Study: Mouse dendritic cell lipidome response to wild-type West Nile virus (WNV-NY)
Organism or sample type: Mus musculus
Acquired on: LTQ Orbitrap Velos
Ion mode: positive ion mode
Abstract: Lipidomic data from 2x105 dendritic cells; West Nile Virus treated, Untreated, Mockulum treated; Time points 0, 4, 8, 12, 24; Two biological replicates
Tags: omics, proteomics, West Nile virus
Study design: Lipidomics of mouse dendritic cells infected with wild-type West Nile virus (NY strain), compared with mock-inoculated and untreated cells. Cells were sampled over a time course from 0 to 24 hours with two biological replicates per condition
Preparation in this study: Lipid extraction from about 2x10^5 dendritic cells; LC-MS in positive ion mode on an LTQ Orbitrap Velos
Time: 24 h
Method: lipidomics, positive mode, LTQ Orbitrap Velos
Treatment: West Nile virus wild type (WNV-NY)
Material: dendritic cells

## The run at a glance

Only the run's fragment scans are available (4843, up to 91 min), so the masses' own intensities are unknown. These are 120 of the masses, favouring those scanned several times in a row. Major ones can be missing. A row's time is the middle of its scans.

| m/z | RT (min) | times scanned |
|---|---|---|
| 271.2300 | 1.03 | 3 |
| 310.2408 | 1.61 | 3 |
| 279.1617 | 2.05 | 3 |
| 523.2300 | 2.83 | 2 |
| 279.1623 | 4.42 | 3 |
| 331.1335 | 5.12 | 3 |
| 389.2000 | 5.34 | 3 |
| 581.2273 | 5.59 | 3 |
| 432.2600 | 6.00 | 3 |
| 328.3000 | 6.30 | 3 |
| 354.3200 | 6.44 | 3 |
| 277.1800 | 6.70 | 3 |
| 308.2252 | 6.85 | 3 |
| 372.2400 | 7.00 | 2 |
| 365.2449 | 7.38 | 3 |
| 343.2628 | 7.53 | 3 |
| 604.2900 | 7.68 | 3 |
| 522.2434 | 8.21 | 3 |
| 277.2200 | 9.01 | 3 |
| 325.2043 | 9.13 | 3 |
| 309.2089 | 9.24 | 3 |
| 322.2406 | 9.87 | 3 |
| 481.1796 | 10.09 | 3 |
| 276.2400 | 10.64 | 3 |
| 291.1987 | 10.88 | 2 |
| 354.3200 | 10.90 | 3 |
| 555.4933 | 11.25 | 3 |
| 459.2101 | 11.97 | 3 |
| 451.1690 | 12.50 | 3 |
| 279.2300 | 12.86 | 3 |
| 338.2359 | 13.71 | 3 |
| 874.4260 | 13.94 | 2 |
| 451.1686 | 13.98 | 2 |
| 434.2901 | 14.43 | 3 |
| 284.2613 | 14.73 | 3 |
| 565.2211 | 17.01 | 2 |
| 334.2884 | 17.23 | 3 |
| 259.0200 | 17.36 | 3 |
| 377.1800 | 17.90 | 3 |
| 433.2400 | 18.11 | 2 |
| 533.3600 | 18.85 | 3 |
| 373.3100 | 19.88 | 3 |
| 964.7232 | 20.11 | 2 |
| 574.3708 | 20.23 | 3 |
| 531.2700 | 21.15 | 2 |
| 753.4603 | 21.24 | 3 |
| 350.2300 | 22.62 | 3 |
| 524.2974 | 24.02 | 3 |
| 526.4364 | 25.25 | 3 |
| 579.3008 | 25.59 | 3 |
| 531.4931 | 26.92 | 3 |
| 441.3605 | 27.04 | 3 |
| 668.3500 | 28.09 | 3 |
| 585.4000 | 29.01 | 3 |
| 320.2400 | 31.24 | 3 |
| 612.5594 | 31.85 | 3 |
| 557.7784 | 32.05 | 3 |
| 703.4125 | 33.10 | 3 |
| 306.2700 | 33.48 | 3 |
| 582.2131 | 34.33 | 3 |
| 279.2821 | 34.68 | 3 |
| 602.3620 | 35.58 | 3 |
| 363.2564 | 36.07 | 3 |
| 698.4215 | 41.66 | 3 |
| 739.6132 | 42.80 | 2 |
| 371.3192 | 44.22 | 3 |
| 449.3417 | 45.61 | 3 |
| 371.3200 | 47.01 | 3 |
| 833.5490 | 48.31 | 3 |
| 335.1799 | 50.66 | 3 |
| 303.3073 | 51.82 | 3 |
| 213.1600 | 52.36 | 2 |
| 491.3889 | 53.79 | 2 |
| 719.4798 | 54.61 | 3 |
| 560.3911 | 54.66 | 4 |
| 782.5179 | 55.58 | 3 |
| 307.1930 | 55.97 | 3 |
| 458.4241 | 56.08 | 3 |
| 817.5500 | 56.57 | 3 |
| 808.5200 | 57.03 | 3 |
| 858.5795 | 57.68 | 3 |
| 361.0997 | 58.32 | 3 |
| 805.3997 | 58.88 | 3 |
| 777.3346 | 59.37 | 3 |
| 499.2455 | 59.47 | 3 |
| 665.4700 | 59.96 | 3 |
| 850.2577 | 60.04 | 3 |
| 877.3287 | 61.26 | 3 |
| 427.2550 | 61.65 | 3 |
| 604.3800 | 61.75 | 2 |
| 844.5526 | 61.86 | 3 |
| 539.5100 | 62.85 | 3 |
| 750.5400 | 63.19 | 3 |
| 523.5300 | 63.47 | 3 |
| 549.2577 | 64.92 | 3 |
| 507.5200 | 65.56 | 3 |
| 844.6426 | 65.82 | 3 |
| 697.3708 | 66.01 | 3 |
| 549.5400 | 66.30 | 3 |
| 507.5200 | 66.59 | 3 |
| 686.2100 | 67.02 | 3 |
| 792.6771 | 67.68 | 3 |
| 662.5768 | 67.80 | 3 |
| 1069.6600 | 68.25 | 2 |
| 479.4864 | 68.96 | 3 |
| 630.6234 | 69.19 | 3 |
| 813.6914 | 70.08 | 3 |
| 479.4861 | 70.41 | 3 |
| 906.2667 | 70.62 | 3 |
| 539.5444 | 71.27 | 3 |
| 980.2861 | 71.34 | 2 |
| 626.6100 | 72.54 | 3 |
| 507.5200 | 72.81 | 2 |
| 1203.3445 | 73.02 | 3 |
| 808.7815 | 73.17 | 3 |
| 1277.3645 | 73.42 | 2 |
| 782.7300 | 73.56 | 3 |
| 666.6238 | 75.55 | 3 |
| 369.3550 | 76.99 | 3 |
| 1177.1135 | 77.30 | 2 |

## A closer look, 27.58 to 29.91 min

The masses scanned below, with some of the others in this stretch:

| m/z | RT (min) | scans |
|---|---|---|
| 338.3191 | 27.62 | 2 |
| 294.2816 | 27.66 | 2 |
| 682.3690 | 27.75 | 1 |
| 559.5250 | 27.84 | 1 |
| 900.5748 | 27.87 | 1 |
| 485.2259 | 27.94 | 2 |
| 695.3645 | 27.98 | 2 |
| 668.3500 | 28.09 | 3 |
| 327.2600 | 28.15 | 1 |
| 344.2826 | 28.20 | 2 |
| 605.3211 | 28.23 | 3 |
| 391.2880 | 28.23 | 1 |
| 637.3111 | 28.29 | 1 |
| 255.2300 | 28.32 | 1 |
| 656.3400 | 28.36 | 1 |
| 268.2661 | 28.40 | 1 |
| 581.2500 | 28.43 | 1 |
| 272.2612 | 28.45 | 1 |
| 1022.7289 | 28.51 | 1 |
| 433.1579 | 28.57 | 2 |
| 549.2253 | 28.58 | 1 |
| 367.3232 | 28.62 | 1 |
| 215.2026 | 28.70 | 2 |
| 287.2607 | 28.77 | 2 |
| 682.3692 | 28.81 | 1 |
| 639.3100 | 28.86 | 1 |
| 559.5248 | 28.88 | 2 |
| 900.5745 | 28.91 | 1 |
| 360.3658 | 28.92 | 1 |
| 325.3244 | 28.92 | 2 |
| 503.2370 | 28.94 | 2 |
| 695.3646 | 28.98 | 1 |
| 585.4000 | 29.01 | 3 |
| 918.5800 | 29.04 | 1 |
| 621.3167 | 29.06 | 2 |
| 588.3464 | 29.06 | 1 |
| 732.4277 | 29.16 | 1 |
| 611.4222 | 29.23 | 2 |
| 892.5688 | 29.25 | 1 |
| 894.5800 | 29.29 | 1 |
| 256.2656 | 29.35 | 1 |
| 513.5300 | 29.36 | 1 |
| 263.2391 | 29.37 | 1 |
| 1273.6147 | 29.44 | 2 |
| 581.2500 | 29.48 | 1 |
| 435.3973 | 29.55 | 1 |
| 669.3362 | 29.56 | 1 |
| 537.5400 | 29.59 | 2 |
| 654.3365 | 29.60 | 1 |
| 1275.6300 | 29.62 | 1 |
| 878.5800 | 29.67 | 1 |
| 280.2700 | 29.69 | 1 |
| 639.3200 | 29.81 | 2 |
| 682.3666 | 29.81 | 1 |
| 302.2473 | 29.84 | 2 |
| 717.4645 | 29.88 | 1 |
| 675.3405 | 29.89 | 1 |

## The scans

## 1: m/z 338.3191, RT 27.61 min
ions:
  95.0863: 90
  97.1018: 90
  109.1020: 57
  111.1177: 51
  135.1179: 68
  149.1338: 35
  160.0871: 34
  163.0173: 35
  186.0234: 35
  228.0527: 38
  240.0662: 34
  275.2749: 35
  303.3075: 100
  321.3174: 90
Fragments with one fitting formula: 149.1338 C11H17+, 135.1179 C10H15+, 111.1177 C8H15+, 109.1020 C8H13+, 97.1018 C7H13+, 95.0863 C7H11+.

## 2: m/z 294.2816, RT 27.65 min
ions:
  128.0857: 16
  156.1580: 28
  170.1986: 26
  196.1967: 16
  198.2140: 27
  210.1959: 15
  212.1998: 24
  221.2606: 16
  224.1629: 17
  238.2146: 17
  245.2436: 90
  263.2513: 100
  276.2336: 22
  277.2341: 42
The ion is C19H36NO+. This scan alone may not settle the call. Much of the strong signal is not assigned to this ion.

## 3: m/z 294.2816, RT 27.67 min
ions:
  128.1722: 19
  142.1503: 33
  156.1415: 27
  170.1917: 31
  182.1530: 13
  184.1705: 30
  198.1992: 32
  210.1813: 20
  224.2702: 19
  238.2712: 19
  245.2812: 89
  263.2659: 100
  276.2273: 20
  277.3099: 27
The ion is C19H36NO+. This scan alone may not settle the call. Much of the strong signal is not assigned to this ion.

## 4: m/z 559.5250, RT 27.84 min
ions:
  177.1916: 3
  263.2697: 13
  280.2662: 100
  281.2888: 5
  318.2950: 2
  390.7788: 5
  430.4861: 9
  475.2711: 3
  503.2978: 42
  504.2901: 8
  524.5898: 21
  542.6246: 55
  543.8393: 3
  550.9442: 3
Ion formula probably C36H67N2O2+. Much of the strong signal is not assigned to this ion.

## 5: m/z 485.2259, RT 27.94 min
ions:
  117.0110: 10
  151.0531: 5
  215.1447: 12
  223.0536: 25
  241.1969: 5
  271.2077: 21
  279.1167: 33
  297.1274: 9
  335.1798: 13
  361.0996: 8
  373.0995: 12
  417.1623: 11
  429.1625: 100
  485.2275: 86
Tentative formulas, best first: C24H39O6P2+, score 0.36. Neutral losses: C4H8 to 429.1625, C5H8 to 417.1623.

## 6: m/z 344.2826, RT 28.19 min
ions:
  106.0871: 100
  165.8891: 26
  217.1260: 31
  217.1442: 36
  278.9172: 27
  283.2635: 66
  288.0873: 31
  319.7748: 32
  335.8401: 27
Ion formula probably C19H38NO4+.

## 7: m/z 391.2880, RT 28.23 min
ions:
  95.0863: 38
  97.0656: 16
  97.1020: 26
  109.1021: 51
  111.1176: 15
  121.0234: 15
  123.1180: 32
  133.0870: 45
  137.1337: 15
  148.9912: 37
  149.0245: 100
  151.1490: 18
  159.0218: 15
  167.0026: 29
Likely formula C24H38O4 ([M+H]+, ion C24H39O4+).
Fragment ions:
- 95.0863 C7H11+
- 97.0656 C6H9O+
- 97.1020 C7H13+
- 109.1021 C8H13+
- 111.1176 C8H15+
- 123.1180 C9H15+
- 137.1337 C10H17+
- 149.0245 C8H5O3+
- 151.1490 C11H19+

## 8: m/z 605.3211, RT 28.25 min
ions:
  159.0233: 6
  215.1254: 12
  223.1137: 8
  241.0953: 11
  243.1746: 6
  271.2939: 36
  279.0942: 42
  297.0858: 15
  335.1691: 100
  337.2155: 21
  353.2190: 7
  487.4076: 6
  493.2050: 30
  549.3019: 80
The ion is C33H51O6P2+. This scan alone may not settle the call.

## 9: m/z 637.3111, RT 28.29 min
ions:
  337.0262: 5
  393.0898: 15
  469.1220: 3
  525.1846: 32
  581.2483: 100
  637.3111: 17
Tentative formulas, best first: C28H46N4NaO11+, score 0.13. Neutral losses: C4H8 to 581.2483.

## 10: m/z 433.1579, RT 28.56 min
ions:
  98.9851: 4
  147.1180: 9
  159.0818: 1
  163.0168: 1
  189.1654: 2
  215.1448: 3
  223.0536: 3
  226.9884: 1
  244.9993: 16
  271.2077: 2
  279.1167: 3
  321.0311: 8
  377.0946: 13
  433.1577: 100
Tentative formulas, best first: C24H27NaO4P+, score 0.11. Neutral losses: C4H8 to 377.0946. Fragments with one fitting formula: 147.1180 C11H15+.

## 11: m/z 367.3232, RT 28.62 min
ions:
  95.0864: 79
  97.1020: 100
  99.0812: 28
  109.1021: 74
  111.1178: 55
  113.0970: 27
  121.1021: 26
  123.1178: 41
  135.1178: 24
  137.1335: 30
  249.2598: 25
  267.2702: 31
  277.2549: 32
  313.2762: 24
Precursor ion composition C23H43O3+; no structure assigned.
Fragment ions:
- 95.0864 C7H11+
- 97.1020 C7H13+
- 99.0812 C6H11O+
- 109.1021 C8H13+
- 111.1178 C8H15+
- 113.0970 C7H13O+
- 121.1021 C9H13+
- 123.1178 C9H15+
- 135.1178 C10H15+
- 137.1335 C10H17+
- 249.2598 C18H33+
- 267.2702 C18H35O+
- 277.2549 C19H33O+ (C4H10O2 lost)
- 313.2762 C19H37O3+ (C4H6 lost)

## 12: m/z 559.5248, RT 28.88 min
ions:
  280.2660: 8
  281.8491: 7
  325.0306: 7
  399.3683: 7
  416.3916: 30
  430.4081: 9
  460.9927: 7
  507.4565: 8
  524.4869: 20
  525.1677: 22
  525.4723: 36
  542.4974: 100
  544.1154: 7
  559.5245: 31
Ion formula probably C36H67N2O2+.
Fragment ions:
- 280.2660 C18H34NO+
- 416.3916 C28H50NO+
- 430.4081 C29H52NO+
- 524.4869 C36H62NO+ (H2O + NH3 lost)
- 542.4974 C36H64NO2+ (NH3 lost)
- 559.5245 precursor

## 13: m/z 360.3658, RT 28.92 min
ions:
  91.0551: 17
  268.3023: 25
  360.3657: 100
Tentatively Cetalkonium, CCCCCCCCCCCCCCCC[N+](C)(C)Cc1ccccc1 or a related isomer (C25H46N, [M]+).
Fragment ions:
- 91.0551 C7H7+
- 268.3023 C18H38N+ (C7H8 lost)
- 360.3657 precursor

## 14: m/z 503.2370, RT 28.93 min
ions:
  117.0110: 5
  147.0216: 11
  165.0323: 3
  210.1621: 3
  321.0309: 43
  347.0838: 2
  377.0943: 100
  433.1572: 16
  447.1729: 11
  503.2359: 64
Tentative formulas, best first: C24H41O7P2+, score 0.74. Top candidate: [M+H]+ of C24H40O7P2. If C24H41O7P2+: fragments: 447.1729 C20H33O7P2+, 433.1572 C19H31O7P2+, 377.0943 C15H23O7P2+, 321.0309 C11H15O7P2+, 147.0216 C5H8O3P+. Neutral losses: C4H8 to 447.1729.

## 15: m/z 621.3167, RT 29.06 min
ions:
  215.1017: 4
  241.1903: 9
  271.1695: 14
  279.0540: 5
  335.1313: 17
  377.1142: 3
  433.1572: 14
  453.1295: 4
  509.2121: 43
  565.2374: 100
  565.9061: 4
The ion is C33H51O7P2+. This scan alone may not settle the call. Much of the strong signal is not assigned to this ion.

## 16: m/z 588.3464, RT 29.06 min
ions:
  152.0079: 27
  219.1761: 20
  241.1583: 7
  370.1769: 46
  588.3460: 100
[M+Na]+ of C33H47N3O5, probably CC(C)(C)c1cc(Cn2c(=O)[nH]c(=O)n(Cc3cc(C(C)(C)C)c(O)c(C(C)(C)C)c3)c2=O)cc(C(C)(C)C)c1O. Class: Benzene and substituted derivatives.
Possible structures for C33H47N3O5 [M+Na]+ (probability):
- CC(C)(C)c1cc(Cn2c(=O)[nH]c(=O)n(Cc3cc(C(C)(C)C)c(O)c(C(C)(C)C)c3)c2=O)cc(C(C)(C)C)c1O, p=0.75
- something else, p=0.25
Fragment ions:
- 152.0079 C3H3N3NaO3+
- 219.1761 C15H23O+
- 241.1583 C15H22NaO+
- 370.1769 C18H25N3NaO4+
- 588.3460 precursor

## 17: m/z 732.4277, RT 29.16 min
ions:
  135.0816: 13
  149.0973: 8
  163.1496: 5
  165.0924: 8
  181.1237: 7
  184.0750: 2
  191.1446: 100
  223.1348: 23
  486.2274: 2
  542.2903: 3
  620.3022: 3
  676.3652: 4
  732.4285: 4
Likely formula C42H57N3O8 ([M+H]+, ion C42H58N3O8+).
Possible structures for C42H57N3O8 [M+H]+ (probability):
- Cc1cc(C(C)(C)C)c(O)c(C)c1Cn1c(=O)n(Cc2c(C)cc(C(C)(C)C)c(O)c2C)c(=O)n(Cc2c(C)c(O)c(C(C)(C)CO)c(O)c2C)c1=O (in silico), p=0.16
- something else, p=0.84
Fragment ions:
- 135.0816 C9H11O+
- 149.0973 C10H13O+
- 163.1496 C12H19+
- 165.0924 C10H13O2+
- 181.1237 C11H17O2+
- 191.1446 C13H19O+
- 223.1348 C13H19O3+
- 676.3652 C38H50N3O8+ (C4H8 lost)
- 732.4285 precursor

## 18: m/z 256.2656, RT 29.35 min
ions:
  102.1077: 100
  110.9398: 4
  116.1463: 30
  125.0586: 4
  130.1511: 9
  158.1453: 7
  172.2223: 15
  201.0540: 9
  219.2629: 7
Ion formula probably C16H34NO+.

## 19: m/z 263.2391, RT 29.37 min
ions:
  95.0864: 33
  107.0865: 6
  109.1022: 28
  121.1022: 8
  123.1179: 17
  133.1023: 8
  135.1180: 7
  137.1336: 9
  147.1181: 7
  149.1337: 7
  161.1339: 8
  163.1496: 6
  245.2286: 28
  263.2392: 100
The ion is C18H31O+. Class: Fatty Acyls.
Fragment ions:
- 95.0864 C7H11+
- 107.0865 C8H11+
- 109.1022 C8H13+
- 121.1022 C9H13+
- 123.1179 C9H15+
- 133.1023 C10H13+
- 135.1180 C10H15+
- 137.1336 C10H17+
- 147.1181 C11H15+
- 149.1337 C11H17+
- 161.1339 C12H17+
- 163.1496 C12H19+
- 245.2286 C18H29+ (H2O lost)
- 263.2392 precursor

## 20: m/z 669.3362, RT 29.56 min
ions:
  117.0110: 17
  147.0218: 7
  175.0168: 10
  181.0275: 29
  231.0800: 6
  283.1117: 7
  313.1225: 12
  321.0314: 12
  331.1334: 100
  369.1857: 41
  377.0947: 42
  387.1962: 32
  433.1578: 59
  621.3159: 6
Tentative formulas, best first: C34H55O9P2+, score 0.12.

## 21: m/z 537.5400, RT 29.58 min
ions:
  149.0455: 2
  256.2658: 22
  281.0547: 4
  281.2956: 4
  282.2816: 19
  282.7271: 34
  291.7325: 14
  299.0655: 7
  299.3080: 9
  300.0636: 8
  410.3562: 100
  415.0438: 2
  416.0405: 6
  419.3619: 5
The ion is C34H69N2O2+. Much of the strong signal is not assigned to this ion.

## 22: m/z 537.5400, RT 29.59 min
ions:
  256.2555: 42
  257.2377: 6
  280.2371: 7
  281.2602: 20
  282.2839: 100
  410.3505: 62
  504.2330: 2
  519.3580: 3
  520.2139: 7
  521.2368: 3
The ion is C34H69N2O2+. This scan alone may not settle the call. Much of the strong signal is not assigned to this ion.

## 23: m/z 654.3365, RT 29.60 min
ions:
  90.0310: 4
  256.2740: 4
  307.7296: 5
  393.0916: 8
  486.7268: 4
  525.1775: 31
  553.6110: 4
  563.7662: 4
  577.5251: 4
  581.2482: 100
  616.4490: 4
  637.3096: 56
Likely formula C33H50O8P2 ([M+NH4]+, ion C33H54NO8P2+). This scan alone may not settle the call.
Possible structures for C33H50O8P2 [M+NH4]+ (probability):
- CC(C)(C)c1ccc(OP2(=O)OCC3(CO2)COP(=O)(Oc2ccc(C(C)(C)C)cc2C(C)(C)C)OC3)c(C(C)(C)C)c1, p=0.28
- something else, p=0.72
Fragment ions:
- 581.2482 C29H43O8P2+ (C4H11N lost)
- 637.3096 C33H51O8P2+ (NH3 lost)

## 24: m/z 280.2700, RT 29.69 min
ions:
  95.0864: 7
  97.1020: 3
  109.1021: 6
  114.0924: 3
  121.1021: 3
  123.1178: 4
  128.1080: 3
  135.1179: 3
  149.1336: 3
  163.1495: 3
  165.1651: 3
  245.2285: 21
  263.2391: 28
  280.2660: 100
No annotation.

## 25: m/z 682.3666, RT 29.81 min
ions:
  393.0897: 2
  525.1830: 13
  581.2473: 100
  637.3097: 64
Tentative formulas, best first: C35H56NO10S+, score 0.40. Neutral losses: C2H7N to 637.3097.

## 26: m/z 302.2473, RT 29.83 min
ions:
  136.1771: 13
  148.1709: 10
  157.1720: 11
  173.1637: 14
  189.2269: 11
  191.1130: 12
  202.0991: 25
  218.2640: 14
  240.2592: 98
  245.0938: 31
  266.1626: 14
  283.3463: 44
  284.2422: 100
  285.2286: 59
Ion formula probably C18H33NNaO+. Another ion of the same compound would help confirm this.

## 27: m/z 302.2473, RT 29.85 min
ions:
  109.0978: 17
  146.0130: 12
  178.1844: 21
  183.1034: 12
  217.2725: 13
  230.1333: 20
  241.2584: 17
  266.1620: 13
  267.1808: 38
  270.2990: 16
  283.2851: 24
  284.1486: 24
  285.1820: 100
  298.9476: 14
The ion is C18H33NNaO+. Another ion of the same compound would help confirm this.

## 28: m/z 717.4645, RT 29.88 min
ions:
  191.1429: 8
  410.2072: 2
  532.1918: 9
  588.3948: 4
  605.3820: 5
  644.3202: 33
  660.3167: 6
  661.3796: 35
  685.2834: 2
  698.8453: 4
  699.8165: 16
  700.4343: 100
Ion formula probably C42H61N4O6+. This scan alone may not settle the call.

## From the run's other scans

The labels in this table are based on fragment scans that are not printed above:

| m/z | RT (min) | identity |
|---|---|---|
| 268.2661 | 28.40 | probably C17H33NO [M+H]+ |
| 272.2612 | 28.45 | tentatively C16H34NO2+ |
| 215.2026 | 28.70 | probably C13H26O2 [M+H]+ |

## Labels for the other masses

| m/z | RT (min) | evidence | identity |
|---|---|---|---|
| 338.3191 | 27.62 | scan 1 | not assigned |
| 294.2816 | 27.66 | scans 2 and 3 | probably C19H36NO+ (the spectrum may be mixed) |
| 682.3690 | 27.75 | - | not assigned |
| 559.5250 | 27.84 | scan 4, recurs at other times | tentatively C36H67N2O2+ (the spectrum may be mixed) (perhaps background, or a peak's tail) |
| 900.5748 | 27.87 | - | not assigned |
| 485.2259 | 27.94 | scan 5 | not assigned |
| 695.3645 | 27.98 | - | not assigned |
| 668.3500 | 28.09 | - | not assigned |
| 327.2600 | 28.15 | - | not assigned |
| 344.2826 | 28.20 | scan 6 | tentatively C19H38NO4+ |
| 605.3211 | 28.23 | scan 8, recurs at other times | probably C33H51O6P2+ (perhaps background, or a peak's tail) |
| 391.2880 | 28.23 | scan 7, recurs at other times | probably C24H38O4 [M+H]+ (perhaps background, or a peak's tail) |
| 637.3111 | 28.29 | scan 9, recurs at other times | not assigned (perhaps background, or a peak's tail) |
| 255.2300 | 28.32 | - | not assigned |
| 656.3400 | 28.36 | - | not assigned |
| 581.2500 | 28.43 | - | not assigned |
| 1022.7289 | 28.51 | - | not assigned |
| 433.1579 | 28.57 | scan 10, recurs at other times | not assigned (perhaps background, or a peak's tail) |
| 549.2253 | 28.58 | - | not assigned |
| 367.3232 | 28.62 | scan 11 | C23H43O3+ |
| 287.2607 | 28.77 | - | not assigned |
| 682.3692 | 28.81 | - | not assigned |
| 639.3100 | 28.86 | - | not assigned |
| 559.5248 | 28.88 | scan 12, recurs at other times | tentatively C36H67N2O2+ (perhaps background, or a peak's tail) |
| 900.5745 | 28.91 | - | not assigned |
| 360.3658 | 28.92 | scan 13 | tentatively Cetalkonium or an isomer, C25H46N [M]+, usually a lab contaminant |
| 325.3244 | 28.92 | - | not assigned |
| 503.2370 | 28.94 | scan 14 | not assigned |
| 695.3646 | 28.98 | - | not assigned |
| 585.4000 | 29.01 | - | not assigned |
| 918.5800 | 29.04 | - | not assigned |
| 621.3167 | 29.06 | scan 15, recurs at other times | probably C33H51O7P2+ (the spectrum may be mixed) (perhaps background, or a peak's tail) |
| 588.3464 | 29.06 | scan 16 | likely CC(C)(C)c1cc(Cn2c(=O)[nH]c(=O)n(Cc3cc(C(C)(C)C)c(O)c(C(C)(C)C)c3)c2=O)cc(C(C)(C)C)c1O, C33H47N3O5 [M+Na]+, usually a lab contaminant |
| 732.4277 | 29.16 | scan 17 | probably C42H57N3O8 [M+H]+ |
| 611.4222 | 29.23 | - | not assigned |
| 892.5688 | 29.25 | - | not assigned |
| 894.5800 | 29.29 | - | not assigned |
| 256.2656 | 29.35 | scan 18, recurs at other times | tentatively C16H34NO+ (perhaps background, or a peak's tail) |
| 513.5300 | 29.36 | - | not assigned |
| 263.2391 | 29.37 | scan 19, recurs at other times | C18H31O+ (perhaps background, or a peak's tail) |
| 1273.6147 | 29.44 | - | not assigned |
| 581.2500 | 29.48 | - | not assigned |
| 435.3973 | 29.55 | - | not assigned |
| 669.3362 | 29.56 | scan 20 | not assigned |
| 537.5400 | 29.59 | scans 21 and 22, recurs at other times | probably C34H69N2O2+ (the spectrum may be mixed) (perhaps background, or a peak's tail) |
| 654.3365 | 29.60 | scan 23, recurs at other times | probably C33H50O8P2 [M+NH4]+ (perhaps background, or a peak's tail) |
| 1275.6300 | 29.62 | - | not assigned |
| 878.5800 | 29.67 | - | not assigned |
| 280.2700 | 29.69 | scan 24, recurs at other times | not assigned (perhaps background, or a peak's tail) |
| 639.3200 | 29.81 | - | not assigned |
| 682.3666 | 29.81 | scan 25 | not assigned |
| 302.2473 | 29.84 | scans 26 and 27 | tentatively C18H33NNaO+ |
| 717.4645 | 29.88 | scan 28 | tentatively C42H61N4O6+ |
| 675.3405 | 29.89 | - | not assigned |